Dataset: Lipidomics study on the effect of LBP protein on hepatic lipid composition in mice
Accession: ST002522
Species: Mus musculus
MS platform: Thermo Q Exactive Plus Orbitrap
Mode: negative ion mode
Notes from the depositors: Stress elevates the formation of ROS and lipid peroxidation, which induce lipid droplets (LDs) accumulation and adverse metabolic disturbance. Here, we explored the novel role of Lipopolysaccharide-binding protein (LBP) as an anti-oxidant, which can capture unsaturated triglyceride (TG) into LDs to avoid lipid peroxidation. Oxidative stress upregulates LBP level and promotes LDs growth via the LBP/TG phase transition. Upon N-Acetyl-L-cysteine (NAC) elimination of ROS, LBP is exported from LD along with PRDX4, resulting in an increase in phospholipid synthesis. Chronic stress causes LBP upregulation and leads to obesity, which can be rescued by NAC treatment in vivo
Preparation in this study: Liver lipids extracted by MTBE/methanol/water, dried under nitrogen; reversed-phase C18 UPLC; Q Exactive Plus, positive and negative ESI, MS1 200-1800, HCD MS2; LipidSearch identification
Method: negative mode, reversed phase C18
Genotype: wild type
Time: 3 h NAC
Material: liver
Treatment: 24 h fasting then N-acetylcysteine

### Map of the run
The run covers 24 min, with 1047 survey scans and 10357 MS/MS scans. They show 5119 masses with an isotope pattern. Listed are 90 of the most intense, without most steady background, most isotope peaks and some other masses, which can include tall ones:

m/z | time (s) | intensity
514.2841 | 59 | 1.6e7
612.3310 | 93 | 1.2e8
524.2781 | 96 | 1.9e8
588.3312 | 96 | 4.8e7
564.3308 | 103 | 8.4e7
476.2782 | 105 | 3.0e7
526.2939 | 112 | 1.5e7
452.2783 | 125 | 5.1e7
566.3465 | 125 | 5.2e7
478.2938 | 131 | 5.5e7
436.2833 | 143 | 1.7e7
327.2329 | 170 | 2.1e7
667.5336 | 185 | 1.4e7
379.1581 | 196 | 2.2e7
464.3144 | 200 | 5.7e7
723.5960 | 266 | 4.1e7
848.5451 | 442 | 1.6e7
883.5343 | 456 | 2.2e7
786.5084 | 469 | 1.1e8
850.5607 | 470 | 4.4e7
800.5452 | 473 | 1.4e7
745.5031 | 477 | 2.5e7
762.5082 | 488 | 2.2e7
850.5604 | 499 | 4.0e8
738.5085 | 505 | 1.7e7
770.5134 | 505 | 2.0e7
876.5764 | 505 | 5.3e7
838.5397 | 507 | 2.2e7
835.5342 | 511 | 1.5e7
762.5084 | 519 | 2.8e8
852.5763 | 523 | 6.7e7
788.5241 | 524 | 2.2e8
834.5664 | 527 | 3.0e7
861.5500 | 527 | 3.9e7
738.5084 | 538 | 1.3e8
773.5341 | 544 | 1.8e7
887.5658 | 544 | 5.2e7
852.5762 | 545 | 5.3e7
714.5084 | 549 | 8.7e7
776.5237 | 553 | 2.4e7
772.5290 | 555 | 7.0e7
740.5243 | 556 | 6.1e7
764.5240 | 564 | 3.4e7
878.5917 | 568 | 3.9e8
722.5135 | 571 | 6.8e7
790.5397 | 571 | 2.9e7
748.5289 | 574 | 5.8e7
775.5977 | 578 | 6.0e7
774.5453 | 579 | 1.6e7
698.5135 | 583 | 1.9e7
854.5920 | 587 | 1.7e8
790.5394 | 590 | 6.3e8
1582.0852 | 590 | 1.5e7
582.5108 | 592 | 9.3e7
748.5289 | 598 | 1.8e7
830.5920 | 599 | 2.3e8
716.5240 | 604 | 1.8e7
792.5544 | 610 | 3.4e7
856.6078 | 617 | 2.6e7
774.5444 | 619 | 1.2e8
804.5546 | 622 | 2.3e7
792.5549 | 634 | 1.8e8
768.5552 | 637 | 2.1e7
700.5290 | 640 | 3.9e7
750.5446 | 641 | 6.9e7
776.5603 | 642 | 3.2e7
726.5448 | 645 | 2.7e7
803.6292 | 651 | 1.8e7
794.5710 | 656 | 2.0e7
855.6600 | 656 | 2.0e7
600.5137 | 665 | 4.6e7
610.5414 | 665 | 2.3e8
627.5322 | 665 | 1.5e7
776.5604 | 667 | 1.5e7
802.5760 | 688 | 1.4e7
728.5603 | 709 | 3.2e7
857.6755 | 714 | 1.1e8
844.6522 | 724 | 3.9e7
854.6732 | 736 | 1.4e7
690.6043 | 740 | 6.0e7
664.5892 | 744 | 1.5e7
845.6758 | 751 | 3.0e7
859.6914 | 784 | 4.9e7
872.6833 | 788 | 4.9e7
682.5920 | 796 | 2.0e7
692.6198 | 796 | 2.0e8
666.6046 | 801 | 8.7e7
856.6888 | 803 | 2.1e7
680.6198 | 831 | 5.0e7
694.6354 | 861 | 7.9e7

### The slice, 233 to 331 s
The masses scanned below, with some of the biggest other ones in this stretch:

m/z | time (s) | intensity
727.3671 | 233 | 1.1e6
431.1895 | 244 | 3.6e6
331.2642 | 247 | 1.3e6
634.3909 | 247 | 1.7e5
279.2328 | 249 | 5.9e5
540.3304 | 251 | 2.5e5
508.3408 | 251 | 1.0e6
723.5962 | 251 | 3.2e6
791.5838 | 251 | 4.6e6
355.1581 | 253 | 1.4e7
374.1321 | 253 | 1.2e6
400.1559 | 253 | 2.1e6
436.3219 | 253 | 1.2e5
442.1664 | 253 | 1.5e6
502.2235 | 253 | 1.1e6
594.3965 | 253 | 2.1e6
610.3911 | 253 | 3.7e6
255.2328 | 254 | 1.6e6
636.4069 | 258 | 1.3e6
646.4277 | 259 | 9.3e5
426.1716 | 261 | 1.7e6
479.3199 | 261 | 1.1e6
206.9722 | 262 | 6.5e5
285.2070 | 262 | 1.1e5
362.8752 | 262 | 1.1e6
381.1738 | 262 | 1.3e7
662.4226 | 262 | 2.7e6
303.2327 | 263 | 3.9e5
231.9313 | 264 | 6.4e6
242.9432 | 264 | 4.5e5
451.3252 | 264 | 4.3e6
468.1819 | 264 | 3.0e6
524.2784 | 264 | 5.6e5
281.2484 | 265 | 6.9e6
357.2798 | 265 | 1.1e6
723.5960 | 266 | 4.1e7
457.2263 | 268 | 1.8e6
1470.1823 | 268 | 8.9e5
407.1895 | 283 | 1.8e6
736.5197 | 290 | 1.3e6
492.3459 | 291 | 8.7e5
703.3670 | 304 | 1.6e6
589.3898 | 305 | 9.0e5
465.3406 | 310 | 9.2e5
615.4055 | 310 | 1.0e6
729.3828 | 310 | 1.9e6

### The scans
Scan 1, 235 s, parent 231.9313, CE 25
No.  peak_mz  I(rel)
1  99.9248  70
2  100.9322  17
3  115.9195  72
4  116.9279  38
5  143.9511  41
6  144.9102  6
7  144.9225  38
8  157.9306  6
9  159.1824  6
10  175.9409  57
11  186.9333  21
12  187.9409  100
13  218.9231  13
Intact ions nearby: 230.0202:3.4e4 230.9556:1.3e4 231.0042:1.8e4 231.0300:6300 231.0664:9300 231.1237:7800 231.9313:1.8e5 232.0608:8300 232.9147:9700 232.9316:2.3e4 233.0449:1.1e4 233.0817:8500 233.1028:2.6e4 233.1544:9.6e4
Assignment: Reads as inorganic or metal-containing ion.

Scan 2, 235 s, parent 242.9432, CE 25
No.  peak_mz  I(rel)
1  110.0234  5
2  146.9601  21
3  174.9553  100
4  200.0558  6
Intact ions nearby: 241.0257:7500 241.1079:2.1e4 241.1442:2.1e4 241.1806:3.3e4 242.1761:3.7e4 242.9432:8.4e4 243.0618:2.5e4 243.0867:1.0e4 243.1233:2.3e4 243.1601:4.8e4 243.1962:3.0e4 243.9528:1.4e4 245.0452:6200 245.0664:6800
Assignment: Reads as inorganic or metal-containing ion. A better scan would help confirm this. The spectrum may be mixed.

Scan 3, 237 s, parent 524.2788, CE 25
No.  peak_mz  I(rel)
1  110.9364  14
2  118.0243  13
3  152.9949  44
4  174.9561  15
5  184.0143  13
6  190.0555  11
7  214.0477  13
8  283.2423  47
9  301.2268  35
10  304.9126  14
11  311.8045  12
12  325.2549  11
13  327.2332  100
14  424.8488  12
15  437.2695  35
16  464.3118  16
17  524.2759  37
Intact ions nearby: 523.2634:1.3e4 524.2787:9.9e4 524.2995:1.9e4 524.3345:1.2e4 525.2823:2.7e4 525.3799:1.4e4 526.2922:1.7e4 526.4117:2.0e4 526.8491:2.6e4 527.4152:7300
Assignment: Level 3: LPE 22:6 | C27H44NO7P | [M-H]-. The chain is known only by its carbons and double bonds.
Peak assignments:
m/z 152.9949 C3H6O5P-
m/z 214.0477 C5H13NO6P-
m/z 283.2423 C21H31-
m/z 327.2332 C22H31O2-
m/z 437.2695 C24H40NO4P-•
m/z 524.2759 C27H43NO7P- precursor

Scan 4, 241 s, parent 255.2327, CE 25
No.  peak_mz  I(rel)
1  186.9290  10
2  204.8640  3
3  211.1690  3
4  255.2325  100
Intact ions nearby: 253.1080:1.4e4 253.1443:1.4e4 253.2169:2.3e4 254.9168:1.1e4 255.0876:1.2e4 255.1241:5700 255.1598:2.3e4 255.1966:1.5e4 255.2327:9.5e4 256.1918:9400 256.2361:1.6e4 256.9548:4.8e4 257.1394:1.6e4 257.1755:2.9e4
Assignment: Reads as inorganic or metal-containing ion. A better scan would help confirm this.

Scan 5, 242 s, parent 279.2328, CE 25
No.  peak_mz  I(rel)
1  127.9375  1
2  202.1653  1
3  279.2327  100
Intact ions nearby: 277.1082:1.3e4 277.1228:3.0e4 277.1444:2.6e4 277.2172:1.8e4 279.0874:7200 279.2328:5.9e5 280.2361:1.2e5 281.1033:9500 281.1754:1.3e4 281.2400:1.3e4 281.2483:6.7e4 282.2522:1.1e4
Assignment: Best ion formula, uncertain: C18H31O2-. A better scan would help confirm this.

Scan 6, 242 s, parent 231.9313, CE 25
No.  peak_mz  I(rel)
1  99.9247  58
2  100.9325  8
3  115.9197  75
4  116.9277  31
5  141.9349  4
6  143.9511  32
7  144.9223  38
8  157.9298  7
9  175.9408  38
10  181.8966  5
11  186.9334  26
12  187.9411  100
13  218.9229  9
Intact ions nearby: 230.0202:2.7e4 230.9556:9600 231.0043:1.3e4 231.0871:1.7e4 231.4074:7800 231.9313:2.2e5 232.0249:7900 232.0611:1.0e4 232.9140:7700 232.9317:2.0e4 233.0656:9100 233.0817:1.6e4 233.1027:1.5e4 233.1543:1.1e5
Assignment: Reads as inorganic or metal-containing ion.

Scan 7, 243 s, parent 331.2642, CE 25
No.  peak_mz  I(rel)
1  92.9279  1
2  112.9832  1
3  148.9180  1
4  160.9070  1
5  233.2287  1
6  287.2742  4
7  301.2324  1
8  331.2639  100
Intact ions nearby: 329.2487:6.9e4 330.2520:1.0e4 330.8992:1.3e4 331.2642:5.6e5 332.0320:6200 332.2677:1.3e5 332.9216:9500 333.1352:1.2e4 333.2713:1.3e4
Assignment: Likely formula C22H36O2 ([M-H]-, ion C22H35O2-).

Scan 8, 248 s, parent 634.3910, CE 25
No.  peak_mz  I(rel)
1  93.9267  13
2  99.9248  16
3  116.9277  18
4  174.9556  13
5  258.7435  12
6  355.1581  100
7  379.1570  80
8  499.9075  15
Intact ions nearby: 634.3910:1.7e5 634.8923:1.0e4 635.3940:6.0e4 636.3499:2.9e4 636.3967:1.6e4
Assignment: Ranked ion formulas (unconfirmed): C42H52NO4-, score 0.71. The first would be C42H53NO4 as [M-H]-. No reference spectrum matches.

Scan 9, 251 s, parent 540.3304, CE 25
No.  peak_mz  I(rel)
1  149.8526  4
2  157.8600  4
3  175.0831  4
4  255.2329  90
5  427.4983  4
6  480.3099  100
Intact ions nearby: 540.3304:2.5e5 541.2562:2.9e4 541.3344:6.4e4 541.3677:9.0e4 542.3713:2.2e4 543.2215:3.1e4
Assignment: [M+HCOO]- of LPC 16:0, C24H50NO7P (rule-based lipid annotation).
Peak assignments:
m/z 255.2329 C16H31O2-
m/z 480.3099 C23H47NO7P- loss of C2H4O2

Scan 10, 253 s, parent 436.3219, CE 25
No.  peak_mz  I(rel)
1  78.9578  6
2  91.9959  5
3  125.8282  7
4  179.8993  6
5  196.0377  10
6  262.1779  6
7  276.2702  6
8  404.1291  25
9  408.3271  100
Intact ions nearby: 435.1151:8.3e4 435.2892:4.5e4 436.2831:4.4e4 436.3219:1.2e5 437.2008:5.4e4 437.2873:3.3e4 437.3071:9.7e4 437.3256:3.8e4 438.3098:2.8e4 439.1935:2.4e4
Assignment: Losses from the precursor: CO to 408.3271. Ranked ion formulas (unconfirmed): C29H42NO2-, score 0.62. The first would be C29H43NO2 as [M-H]-. Under C29H42NO2-: fragments: 408.3271 C28H42NO-, 276.2702 C19H34N-. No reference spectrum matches.

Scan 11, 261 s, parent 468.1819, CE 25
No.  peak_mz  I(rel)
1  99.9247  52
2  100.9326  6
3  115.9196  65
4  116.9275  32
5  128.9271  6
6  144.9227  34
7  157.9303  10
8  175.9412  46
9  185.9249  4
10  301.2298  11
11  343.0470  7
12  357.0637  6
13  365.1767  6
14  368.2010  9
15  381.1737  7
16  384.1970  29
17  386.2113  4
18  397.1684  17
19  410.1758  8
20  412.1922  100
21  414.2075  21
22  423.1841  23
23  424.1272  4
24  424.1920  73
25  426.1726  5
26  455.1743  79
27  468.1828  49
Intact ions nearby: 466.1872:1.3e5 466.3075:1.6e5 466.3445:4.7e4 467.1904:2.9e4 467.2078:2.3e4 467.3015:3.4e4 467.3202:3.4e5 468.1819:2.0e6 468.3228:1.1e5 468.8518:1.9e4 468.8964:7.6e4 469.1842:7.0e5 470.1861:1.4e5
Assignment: Losses from the precursor: CO2 to 424.1920. Ranked ion formulas (unconfirmed): C29H26NO5-, score 0.77. The first would be C29H27NO5 as [M-H]-. Under C29H26NO5-: peaks explained: 424.1920 C28H26NO3-, 412.1922 C27H26NO3-, 410.1758 C27H24NO3-, 384.1970 C26H26NO2-, 368.2010 C26H26NO-. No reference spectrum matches.

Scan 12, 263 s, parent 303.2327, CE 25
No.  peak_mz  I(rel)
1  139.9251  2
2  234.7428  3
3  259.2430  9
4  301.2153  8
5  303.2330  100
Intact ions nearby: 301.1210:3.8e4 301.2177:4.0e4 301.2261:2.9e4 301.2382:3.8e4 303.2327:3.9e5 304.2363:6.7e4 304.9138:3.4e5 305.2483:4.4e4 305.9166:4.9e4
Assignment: Best ion formula, uncertain: C20H31O2-. Possibly formed in the source.

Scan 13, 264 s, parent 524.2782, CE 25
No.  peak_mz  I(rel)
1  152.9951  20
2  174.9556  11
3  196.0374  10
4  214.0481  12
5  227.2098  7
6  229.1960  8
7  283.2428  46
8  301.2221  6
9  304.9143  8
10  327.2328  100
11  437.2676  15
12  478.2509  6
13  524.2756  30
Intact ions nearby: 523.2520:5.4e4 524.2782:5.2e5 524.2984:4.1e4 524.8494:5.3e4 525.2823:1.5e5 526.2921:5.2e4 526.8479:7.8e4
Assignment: [M-H]- of LPE 22:6, C27H44NO7P (rule-based lipid annotation).
Peak assignments:
m/z 152.9951 C3H6O5P-
m/z 196.0374 C5H11NO5P-
m/z 214.0481 C5H13NO6P-
m/z 229.1960 C17H25-
m/z 283.2428 C21H31-
m/z 327.2328 C22H31O2-
m/z 524.2756 C27H43NO7P- precursor

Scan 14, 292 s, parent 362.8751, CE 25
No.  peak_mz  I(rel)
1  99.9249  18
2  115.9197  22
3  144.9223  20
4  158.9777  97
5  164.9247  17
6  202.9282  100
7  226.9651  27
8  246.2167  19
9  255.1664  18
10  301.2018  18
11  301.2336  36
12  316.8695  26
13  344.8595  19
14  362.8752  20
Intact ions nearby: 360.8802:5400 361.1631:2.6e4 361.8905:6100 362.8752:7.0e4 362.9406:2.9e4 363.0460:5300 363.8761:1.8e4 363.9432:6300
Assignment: Reads as inorganic or metal-containing ion.

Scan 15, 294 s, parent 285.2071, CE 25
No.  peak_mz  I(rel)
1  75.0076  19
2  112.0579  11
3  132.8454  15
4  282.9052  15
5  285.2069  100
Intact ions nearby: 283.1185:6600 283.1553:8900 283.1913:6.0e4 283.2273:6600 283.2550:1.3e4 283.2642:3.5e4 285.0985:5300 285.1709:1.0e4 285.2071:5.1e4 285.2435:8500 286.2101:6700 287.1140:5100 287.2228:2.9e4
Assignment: Best ion formula, uncertain: C16H29O4-.

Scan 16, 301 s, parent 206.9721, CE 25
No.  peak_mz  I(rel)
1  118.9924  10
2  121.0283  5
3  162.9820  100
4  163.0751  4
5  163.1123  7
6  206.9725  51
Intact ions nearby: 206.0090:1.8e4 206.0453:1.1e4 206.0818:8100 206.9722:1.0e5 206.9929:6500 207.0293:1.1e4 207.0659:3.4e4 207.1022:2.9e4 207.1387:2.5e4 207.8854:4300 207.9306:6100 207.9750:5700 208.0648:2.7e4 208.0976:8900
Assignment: Losses from the precursor: CO2 to 162.9820. No confident formula. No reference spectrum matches. The spectrum may be mixed.

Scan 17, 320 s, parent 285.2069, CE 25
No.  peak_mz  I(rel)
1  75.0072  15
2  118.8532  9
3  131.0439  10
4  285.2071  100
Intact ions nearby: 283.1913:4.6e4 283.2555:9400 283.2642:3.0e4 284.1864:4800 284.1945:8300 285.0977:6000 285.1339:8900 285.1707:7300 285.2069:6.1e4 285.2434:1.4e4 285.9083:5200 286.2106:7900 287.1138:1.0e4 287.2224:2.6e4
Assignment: Best ion formula, uncertain: C16H29O4-.

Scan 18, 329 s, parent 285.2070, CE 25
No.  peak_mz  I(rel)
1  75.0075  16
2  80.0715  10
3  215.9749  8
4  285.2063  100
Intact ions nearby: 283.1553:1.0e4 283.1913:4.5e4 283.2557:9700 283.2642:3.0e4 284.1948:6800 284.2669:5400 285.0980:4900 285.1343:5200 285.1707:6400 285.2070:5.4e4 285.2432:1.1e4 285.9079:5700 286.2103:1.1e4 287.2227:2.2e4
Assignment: Best ion formula, uncertain: C16H29O4-.

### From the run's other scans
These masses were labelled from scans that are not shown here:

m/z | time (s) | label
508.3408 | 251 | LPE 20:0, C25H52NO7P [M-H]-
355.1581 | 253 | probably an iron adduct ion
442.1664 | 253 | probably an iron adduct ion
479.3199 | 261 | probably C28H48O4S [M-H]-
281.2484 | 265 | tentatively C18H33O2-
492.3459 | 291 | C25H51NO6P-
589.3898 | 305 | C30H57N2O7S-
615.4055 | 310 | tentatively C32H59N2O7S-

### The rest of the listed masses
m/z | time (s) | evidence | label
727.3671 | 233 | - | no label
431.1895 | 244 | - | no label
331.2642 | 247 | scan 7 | probably C22H36O2 [M-H]-
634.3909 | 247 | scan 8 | no label
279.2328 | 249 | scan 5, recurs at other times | tentatively C18H31O2- (perhaps background, or a peak's tail)
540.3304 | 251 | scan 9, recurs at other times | LPC 16:0, C24H50NO7P [M+HCOO]- (perhaps background, or a peak's tail)
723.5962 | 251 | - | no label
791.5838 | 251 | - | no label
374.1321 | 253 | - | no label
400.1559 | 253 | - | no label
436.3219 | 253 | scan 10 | no label
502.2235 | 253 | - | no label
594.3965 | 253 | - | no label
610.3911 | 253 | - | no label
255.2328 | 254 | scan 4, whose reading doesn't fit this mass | no label
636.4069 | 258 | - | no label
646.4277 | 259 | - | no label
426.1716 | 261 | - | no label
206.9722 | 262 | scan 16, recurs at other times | no label (perhaps background, or a peak's tail)
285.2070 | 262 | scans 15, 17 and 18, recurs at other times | tentatively C16H29O4- (perhaps background, or a peak's tail)
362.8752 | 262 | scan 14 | probably an inorganic or metal-containing ion
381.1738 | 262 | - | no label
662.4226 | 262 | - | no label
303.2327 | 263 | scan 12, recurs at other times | tentatively C20H31O2- (perhaps background, or a peak's tail)
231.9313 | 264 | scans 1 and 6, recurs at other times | probably an inorganic or metal-containing ion (perhaps background, or a peak's tail)
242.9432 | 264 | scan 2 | probably an inorganic or metal-containing ion
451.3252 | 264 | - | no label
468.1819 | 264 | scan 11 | no label
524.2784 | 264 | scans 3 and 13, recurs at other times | LPE 22:6, C27H44NO7P [M-H]- (perhaps background, or a peak's tail)
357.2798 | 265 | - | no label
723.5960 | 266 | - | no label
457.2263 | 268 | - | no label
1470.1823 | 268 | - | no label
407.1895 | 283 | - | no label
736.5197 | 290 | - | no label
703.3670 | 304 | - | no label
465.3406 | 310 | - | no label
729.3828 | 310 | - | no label